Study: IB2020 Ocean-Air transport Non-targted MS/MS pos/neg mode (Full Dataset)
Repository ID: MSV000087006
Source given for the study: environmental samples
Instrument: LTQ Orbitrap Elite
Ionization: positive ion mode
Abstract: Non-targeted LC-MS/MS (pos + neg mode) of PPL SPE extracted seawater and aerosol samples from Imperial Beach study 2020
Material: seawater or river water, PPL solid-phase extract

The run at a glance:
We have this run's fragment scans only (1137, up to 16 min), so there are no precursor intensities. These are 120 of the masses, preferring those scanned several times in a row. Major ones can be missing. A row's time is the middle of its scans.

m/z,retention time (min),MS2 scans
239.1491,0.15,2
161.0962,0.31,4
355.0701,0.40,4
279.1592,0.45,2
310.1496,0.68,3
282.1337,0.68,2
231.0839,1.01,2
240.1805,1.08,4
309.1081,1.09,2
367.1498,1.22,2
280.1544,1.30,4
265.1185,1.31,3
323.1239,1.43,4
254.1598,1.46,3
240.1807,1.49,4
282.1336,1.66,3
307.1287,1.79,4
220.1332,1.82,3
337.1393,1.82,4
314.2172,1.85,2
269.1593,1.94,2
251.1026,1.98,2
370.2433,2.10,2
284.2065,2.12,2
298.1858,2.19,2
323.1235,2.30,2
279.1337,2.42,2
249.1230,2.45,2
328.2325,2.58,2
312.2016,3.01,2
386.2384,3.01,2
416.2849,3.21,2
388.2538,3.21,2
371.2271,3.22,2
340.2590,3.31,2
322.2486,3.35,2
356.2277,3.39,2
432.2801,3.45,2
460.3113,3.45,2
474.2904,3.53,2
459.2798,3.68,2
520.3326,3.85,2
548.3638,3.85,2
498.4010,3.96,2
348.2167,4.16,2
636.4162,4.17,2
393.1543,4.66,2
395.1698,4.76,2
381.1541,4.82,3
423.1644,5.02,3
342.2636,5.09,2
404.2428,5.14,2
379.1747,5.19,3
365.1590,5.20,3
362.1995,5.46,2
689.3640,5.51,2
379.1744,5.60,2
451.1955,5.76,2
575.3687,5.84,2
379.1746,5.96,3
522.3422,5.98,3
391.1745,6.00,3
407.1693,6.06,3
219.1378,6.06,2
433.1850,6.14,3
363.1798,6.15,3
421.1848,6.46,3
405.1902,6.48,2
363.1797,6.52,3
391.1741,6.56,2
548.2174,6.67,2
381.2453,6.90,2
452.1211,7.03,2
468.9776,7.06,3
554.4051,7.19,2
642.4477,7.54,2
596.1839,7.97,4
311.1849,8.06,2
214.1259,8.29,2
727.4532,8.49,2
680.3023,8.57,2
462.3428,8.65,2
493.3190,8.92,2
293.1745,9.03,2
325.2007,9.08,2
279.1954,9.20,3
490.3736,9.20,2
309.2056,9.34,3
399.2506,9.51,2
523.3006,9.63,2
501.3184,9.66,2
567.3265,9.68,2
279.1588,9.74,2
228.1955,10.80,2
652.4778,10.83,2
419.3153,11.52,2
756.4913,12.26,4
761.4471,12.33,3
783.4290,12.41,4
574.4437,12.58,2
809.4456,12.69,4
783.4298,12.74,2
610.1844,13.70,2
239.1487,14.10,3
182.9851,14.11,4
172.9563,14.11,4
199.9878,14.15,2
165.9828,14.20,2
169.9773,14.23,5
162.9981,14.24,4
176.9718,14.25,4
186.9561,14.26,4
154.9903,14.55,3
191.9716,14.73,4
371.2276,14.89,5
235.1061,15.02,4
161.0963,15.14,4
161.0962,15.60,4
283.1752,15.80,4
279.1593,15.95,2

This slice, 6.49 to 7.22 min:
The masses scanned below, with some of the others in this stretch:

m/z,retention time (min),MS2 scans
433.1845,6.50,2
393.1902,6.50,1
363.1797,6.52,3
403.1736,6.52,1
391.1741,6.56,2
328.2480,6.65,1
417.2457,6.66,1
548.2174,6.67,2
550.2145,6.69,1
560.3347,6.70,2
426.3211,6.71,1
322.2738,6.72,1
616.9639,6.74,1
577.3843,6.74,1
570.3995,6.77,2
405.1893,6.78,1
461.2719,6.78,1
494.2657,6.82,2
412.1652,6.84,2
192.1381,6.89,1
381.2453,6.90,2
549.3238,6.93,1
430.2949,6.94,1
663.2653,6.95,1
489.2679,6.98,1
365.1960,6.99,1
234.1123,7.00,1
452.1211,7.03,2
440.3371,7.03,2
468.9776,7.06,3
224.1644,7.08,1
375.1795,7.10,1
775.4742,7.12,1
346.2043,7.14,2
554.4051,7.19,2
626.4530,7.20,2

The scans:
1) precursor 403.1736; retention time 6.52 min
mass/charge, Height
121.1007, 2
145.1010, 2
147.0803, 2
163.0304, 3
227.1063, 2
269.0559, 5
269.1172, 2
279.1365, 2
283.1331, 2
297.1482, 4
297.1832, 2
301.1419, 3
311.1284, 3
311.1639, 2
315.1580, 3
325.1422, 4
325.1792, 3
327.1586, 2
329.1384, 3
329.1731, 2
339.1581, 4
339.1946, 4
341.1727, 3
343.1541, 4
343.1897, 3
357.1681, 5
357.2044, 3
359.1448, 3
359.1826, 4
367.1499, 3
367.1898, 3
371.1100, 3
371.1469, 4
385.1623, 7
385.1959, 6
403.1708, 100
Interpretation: Precursor loses H2O to 385.1623, CH4O to 371.1469, 2 H2O to 367.1499, CO2 to 359.1826. Small ions: 145.1010 C11H13+, 121.1007 C9H13+. Formula: undetermined. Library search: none.

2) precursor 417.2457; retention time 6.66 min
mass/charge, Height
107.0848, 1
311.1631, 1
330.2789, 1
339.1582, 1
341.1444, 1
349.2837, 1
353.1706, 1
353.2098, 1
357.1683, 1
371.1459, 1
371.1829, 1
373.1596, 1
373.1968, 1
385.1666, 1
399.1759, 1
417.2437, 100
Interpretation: The ion is C19H38NaO8+. This ion alone may not settle the call.

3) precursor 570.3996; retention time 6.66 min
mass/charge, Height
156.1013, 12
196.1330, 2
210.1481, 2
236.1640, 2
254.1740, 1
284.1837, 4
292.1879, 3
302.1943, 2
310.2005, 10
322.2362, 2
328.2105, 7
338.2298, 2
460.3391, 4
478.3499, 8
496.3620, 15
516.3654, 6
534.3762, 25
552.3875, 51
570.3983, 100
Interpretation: Ion C31H56NO8+, likely [M+H]+ of C31H55NO8; structure open.
Peaks:
m/z 156.1013 C8H14NO2+
m/z 236.1640 C14H22NO2+
m/z 284.1837 C15H26NO4+
m/z 310.2005 C17H28NO4+
m/z 322.2362 C19H32NO3+
m/z 328.2105 C17H30NO5+
m/z 338.2298 C19H32NO4+
m/z 460.3391 C28H46NO4+
m/z 478.3499 C28H48NO5+ (C3H8O3 lost)
m/z 496.3620 C28H50NO6+ (C3H6O2 lost)
m/z 516.3654 C31H50NO5+ (3 H2O lost)
m/z 534.3762 C31H52NO6+ (2 H2O lost)
m/z 552.3875 C31H54NO7+ (H2O lost)
m/z 570.3983 C31H56NO8+ (precursor)

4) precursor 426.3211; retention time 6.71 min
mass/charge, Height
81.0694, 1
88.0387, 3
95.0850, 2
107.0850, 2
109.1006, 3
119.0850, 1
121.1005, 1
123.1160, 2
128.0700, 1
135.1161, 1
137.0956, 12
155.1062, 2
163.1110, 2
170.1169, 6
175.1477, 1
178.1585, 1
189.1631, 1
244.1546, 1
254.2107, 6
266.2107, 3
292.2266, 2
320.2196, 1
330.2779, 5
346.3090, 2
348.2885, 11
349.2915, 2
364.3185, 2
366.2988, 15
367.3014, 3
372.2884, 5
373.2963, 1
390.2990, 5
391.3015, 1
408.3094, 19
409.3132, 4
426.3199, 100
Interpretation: Ion C24H44NO5+, likely [M+H]+ of C24H43NO5; structure open.
Peaks:
m/z 81.0694 C6H9+
m/z 88.0387 C3H6NO2+
m/z 95.0850 C7H11+
m/z 107.0850 C8H11+
m/z 109.1006 C8H13+
m/z 119.0850 C9H11+
m/z 121.1005 C9H13+
m/z 123.1160 C9H15+
m/z 128.0700 C6H10NO2+
m/z 135.1161 C10H15+
m/z 137.0956 C9H13O+
m/z 155.1062 C9H15O2+
m/z 163.1110 C11H15O+
m/z 170.1169 C9H16NO2+
m/z 175.1477 C13H19+
m/z 178.1585 C12H20N+
m/z 189.1631 C14H21+
m/z 254.2107 C15H28NO2+
m/z 266.2107 C16H28NO2+
m/z 292.2266 C18H30NO2+
m/z 330.2779 C22H36NO+
m/z 346.3090 C23H40NO+ (CH4O4 lost)
m/z 348.2885 C22H38NO2+ (C2H6O3 lost)
m/z 364.3185 C23H42NO2+ (CH2O3 lost)
m/z 366.2988 C22H40NO3+ (C2H4O2 lost)
m/z 372.2884 C24H38NO2+ (3 H2O lost)
m/z 390.2990 C24H40NO3+ (2 H2O lost)
m/z 408.3094 C24H42NO4+ (H2O lost)
m/z 426.3199 C24H44NO5+ (precursor)

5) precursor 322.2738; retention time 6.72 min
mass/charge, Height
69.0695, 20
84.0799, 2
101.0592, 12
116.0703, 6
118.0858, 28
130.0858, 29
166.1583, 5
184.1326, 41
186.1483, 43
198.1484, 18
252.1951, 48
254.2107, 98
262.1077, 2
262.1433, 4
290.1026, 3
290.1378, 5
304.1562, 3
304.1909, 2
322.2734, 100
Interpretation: Ion C20H36NO2+, likely [M+H]+ of C20H35NO2; structure open.
Peaks:
m/z 69.0695 C5H9+
m/z 101.0592 C5H9O2+
m/z 116.0703 C5H10NO2+
m/z 118.0858 C5H12NO2+
m/z 130.0858 C6H12NO2+
m/z 166.1583 C11H20N+
m/z 184.1326 C10H18NO2+
m/z 186.1483 C10H20NO2+
m/z 198.1484 C11H20NO2+
m/z 252.1951 C15H26NO2+ (C5H10 lost)
m/z 254.2107 C15H28NO2+ (C5H8 lost)
m/z 322.2734 C20H36NO2+ (precursor)

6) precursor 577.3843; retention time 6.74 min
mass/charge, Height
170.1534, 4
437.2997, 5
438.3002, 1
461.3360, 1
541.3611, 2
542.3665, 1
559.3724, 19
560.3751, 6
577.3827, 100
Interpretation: Tentative composition C32H53N2O7+.
Peaks:
m/z 170.1534 C10H20NO+
m/z 437.2997 C24H41N2O5+
m/z 461.3360 C27H45N2O4+
m/z 541.3611 C32H49N2O5+ (2 H2O lost)
m/z 559.3724 C32H51N2O6+ (H2O lost)
m/z 577.3827 C32H53N2O7+ (precursor)

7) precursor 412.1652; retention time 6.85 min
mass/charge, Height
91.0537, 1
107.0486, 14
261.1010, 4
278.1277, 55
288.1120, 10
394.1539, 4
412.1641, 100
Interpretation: Putatively Coelenteramide (C25H21N3O3, [M+H]+): O=C(Cc1ccc(O)cc1)Nc1ncc(-c2ccc(O)cc2)nc1Cc1ccccc1 A positional isomer or stereoisomer could give the same spectrum.
Peaks:
m/z 91.0537 C7H7+ benzyl/tropylium
m/z 107.0486 C7H7O+ hydroxybenzyl
m/z 261.1010 C17H13N2O+ (*c1ncc(-c2ccc(O)cc2)nc1Cc1ccccc1)
m/z 278.1277 C17H16N3O+ (*Nc1ncc(-c2ccc(O)cc2)nc1Cc1ccccc1)
m/z 288.1120 C18H14N3O+
m/z 394.1539 C25H20N3O2+ (H2O lost)
m/z 412.1641 C25H22N3O3+ (precursor)

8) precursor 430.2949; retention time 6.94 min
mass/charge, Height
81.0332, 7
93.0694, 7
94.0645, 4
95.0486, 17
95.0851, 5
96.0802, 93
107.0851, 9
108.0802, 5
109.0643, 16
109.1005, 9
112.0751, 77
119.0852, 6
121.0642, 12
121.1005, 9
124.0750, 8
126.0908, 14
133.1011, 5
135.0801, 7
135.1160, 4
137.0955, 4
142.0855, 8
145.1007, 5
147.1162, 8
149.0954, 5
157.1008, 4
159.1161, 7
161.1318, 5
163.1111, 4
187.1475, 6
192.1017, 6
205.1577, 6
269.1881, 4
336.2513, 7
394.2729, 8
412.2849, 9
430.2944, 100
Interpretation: The ion is C26H40NO4+.
Peaks:
m/z 81.0332 C5H5O+
m/z 93.0694 C7H9+
m/z 94.0645 C6H8N+
m/z 95.0486 C6H7O+
m/z 95.0851 C7H11+
m/z 96.0802 C6H10N+
m/z 107.0851 C8H11+
m/z 108.0802 C7H10N+
m/z 109.0643 C7H9O+
m/z 109.1005 C8H13+
m/z 112.0751 C6H10NO+
m/z 119.0852 C9H11+
m/z 121.0642 C8H9O+
m/z 121.1005 C9H13+
m/z 124.0750 C7H10NO+
m/z 126.0908 C7H12NO+
m/z 133.1011 C10H13+
m/z 135.0801 C9H11O+
m/z 135.1160 C10H15+
m/z 142.0855 C7H12NO2+
m/z 145.1007 C11H13+
m/z 147.1162 C11H15+
m/z 149.0954 C10H13O+
m/z 157.1008 C12H13+
m/z 159.1161 C12H15+
m/z 161.1318 C12H17+
m/z 187.1475 C14H19+
m/z 192.1017 C11H14NO2+
m/z 205.1577 C14H21O+
m/z 269.1881 C19H25O+
m/z 336.2513 C20H34NO3+ (C6H6O lost)
m/z 394.2729 C26H36NO2+ (2 H2O lost)
m/z 430.2944 C26H40NO4+ (precursor)

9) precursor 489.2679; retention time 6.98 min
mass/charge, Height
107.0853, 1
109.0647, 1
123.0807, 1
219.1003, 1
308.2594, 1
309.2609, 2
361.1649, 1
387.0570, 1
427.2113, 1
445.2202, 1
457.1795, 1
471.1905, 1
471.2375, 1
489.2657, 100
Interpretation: Tentative composition C22H42NaO10+. This ion alone may not settle the call.

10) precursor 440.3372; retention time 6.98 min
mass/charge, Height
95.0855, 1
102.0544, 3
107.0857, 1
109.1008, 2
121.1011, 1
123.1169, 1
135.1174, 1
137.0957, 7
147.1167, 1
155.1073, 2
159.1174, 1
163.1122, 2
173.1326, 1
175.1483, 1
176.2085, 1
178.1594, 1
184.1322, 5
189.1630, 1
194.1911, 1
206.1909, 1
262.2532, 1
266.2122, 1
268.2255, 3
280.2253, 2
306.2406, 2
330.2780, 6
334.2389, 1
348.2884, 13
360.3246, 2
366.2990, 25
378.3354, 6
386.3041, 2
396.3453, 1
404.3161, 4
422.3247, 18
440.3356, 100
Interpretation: The ion is C25H46NO5+.
Peaks:
m/z 95.0855 C7H11+
m/z 102.0544 C4H8NO2+
m/z 107.0857 C8H11+
m/z 109.1008 C8H13+
m/z 121.1011 C9H13+
m/z 123.1169 C9H15+
m/z 137.0957 C9H13O+
m/z 147.1167 C11H15+
m/z 175.1483 C13H19+
m/z 184.1322 C10H18NO2+
m/z 268.2255 C16H30NO2+
m/z 280.2253 C17H30NO2+
m/z 306.2406 C19H32NO2+
m/z 330.2780 C22H36NO+
m/z 348.2884 C22H38NO2+ (C3H8O3 lost)
m/z 360.3246 C24H42NO+ (CH4O4 lost)
m/z 366.2990 C22H40NO3+ (C3H6O2 lost)
m/z 378.3354 C24H44NO2+ (CH2O3 lost)
m/z 386.3041 C25H40NO2+ (3 H2O lost)
m/z 396.3453 C24H46NO3+ (CO2 lost)
m/z 422.3247 C25H44NO4+ (H2O lost)
m/z 440.3356 C25H46NO5+ (precursor)

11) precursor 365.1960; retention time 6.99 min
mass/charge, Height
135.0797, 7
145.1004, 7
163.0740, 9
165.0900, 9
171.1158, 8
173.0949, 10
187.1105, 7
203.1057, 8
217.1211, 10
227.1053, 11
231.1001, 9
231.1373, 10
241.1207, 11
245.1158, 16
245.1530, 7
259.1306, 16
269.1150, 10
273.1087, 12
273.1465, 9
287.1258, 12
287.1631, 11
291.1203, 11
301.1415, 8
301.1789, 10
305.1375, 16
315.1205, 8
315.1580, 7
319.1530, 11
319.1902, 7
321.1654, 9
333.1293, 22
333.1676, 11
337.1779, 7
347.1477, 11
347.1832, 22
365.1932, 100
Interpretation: The ion is C20H29O6+.
Peaks:
m/z 135.0797 C9H11O+
m/z 145.1004 C11H13+
m/z 163.0740 C10H11O2+
m/z 165.0900 C10H13O2+
m/z 171.1158 C13H15+
m/z 173.0949 C12H13O+
m/z 187.1105 C13H15O+
m/z 203.1057 C13H15O2+
m/z 217.1211 C14H17O2+
m/z 231.1001 C14H15O3+
m/z 231.1373 C15H19O2+
m/z 245.1158 C15H17O3+
m/z 245.1530 C16H21O2+
m/z 269.1150 C17H17O3+
m/z 273.1465 C17H21O3+ (C3H8O3 lost)
m/z 287.1258 C17H19O4+
m/z 287.1631 C18H23O3+ (C2H6O3 lost)
m/z 291.1203 C16H19O5+ (C4H10O lost)
m/z 301.1415 C18H21O4+
m/z 301.1789 C19H25O3+ (CH2O2 + H2O lost)
m/z 305.1375 C17H21O5+ (C3H8O lost)
m/z 315.1580 C19H23O4+
m/z 319.1530 C18H23O5+ (C2H6O lost)
m/z 333.1676 C19H25O5+ (CH4O lost)
m/z 347.1832 C20H27O5+ (H2O lost)
m/z 365.1932 C20H29O6+ (precursor)

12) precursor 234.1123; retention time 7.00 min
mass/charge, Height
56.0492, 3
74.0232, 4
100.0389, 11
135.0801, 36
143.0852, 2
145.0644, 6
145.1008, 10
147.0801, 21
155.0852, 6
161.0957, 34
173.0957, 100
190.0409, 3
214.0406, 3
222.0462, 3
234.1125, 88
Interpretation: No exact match. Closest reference: Metaxalone, Cc1cc(C)cc(OCC2CNC(=O)O2)c1 ([M+H]+ 222.1125), shifted by +12.0000 (+C). Likely C13H15NO3, observed as [M+H]+. The scaffold is a hypothesis.
Peaks:
m/z 56.0492 C3H6N+
m/z 74.0232 C2H4NO2+
m/z 100.0389 C4H6NO2+
m/z 135.0801 C9H11O+ (C4H5NO2 lost)
m/z 143.0852 C11H11+ (C2H5NO3 lost)
m/z 145.0644 C10H9O+ (C3H7NO2 lost)
m/z 145.1008 C11H13+ (C2H3NO3 lost)
m/z 147.0801 C10H11O+ (C3H5NO2 lost)
m/z 155.0852 C12H11+ (CH5NO3 lost)
m/z 161.0957 C11H13O+ (C2H3NO2 lost)
m/z 173.0957 C12H13O+ (CH3NO2 lost)
m/z 234.1125 C13H16NO3+ (precursor)

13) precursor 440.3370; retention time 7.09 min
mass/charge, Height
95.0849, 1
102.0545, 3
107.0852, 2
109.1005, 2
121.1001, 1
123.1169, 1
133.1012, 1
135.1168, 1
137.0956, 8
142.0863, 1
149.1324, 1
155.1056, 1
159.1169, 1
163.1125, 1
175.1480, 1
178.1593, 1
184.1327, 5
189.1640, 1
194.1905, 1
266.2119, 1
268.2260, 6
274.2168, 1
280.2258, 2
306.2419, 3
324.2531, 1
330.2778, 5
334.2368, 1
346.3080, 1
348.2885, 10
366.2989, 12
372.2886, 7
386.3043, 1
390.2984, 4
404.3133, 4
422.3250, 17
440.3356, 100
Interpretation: The ion is C25H46NO5+.
Peaks:
m/z 95.0849 C7H11+
m/z 102.0545 C4H8NO2+
m/z 107.0852 C8H11+
m/z 109.1005 C8H13+
m/z 121.1001 C9H13+
m/z 123.1169 C9H15+
m/z 133.1012 C10H13+
m/z 135.1168 C10H15+
m/z 137.0956 C9H13O+
m/z 142.0863 C7H12NO2+
m/z 149.1324 C11H17+
m/z 155.1056 C9H15O2+
m/z 159.1169 C12H15+
m/z 175.1480 C13H19+
m/z 184.1327 C10H18NO2+
m/z 268.2260 C16H30NO2+
m/z 280.2258 C17H30NO2+
m/z 306.2419 C19H32NO2+
m/z 330.2778 C22H36NO+
m/z 346.3080 C23H40NO+ (C2H6O4 lost)
m/z 348.2885 C22H38NO2+ (C3H8O3 lost)
m/z 366.2989 C22H40NO3+ (C3H6O2 lost)
m/z 372.2886 C24H38NO2+
m/z 386.3043 C25H40NO2+ (3 H2O lost)
m/z 390.2984 C24H40NO3+
m/z 404.3133 C25H42NO3+ (2 H2O lost)
m/z 422.3250 C25H44NO4+ (H2O lost)
m/z 440.3356 C25H46NO5+ (precursor)

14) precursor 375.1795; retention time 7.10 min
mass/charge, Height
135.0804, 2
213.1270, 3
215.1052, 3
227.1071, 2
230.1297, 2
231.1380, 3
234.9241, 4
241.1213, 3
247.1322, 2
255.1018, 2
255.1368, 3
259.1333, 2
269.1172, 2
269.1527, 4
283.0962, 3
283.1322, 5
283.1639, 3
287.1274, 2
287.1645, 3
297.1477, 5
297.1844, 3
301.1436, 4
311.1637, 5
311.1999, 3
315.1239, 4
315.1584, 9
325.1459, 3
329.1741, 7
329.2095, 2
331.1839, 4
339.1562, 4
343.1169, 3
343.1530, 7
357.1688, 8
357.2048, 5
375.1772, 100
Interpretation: Ion C21H27O6+, likely [M+H]+ of C21H26O6; structure open.
Peaks:
m/z 135.0804 C9H11O+
m/z 213.1270 C15H17O+
m/z 215.1052 C14H15O2+
m/z 230.1297 C15H18O2+•
m/z 241.1213 C16H17O2+
m/z 247.1322 C15H19O3+
m/z 255.1368 C17H19O2+
m/z 269.1527 C18H21O2+
m/z 283.1322 C18H19O3+ (C3H8O3 lost)
m/z 287.1274 C17H19O4+ (C4H8O2 lost)
m/z 297.1477 C19H21O3+ (C2H6O3 lost)
m/z 297.1844 C20H25O2+ (CH2O4 lost)
m/z 311.1637 C20H23O3+ (CH2O2 + H2O lost)
m/z 315.1584 C19H23O4+ (C2H4O2 lost)
m/z 329.1741 C20H25O4+ (CH2O2 lost)
m/z 339.1562 C21H23O4+ (2 H2O lost)
m/z 343.1530 C20H23O5+ (CH4O lost)
m/z 357.1688 C21H25O5+ (H2O lost)
m/z 375.1772 C21H27O6+ (precursor)

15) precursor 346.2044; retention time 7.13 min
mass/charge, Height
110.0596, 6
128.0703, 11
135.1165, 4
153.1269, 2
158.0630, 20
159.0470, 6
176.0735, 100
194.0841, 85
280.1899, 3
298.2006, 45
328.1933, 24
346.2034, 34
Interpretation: Tentative composition C17H32NO4S+.
Peaks:
m/z 110.0596 C6H8NO+
m/z 128.0703 C6H10NO2+
m/z 135.1165 C10H15+
m/z 158.0630 C7H12NOS+
m/z 159.0470 C7H11O2S+
m/z 176.0735 C7H14NO2S+
m/z 194.0841 C7H16NO3S+
m/z 298.2006 C16H28NO4+ (CH4S lost)
m/z 328.1933 C17H30NO3S+ (H2O lost)
m/z 346.2034 C17H32NO4S+ (precursor)

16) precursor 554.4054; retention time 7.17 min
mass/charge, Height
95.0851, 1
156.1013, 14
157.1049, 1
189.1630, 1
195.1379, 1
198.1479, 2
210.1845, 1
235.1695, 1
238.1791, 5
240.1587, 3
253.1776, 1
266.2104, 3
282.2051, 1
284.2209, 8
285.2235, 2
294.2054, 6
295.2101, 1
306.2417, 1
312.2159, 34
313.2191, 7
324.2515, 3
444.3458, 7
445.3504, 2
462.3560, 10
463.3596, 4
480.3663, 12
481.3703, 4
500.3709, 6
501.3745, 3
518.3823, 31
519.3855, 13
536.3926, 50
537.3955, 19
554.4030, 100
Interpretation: Ion C31H56NO7+, likely [M+H]+ of C31H55NO7; structure open.
Peaks:
m/z 156.1013 C8H14NO2+
m/z 238.1791 C14H24NO2+
m/z 240.1587 C13H22NO3+
m/z 266.2104 C16H28NO2+
m/z 284.2209 C16H30NO3+
m/z 294.2054 C17H28NO3+
m/z 312.2159 C17H30NO4+
m/z 324.2515 C19H34NO3+
m/z 444.3458 C28H46NO3+
m/z 462.3560 C28H48NO4+ (C3H8O3 lost)
m/z 480.3663 C28H50NO5+ (C3H6O2 lost)
m/z 500.3709 C31H50NO4+ (3 H2O lost)
m/z 518.3823 C31H52NO5+ (2 H2O lost)
m/z 536.3926 C31H54NO6+ (H2O lost)
m/z 554.4030 C31H56NO7+ (precursor)

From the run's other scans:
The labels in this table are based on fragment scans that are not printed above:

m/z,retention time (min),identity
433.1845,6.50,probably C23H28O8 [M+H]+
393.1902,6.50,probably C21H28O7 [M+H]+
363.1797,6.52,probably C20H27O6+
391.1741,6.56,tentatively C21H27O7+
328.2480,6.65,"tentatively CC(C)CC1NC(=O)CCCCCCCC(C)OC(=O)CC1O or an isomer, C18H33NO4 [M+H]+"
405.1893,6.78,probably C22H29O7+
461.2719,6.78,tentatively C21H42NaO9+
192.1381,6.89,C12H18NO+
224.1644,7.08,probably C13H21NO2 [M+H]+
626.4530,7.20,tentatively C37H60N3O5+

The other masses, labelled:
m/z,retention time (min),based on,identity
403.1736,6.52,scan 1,unknown
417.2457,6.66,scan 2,probably C19H38NaO8+
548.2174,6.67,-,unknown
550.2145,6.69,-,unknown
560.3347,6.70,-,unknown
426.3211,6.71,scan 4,probably C24H43NO5 [M+H]+
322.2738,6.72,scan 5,probably C20H35NO2 [M+H]+
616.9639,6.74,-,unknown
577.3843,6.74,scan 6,tentatively C32H53N2O7+
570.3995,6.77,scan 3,probably C31H55NO8 [M+H]+
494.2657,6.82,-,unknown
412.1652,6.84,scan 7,"putatively Coelenteramide, C25H21N3O3 [M+H]+"
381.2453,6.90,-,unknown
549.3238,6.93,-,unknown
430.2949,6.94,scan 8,C26H40NO4+
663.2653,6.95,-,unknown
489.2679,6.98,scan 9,tentatively C22H42NaO10+
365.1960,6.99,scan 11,C20H29O6+
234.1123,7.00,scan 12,probably C13H15NO3 [M+H]+
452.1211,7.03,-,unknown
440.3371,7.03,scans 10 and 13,C25H46NO5+
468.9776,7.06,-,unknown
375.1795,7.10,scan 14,probably C21H26O6 [M+H]+
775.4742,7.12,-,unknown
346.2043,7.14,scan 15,tentatively C17H32NO4S+
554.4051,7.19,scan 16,probably C31H55NO7 [M+H]+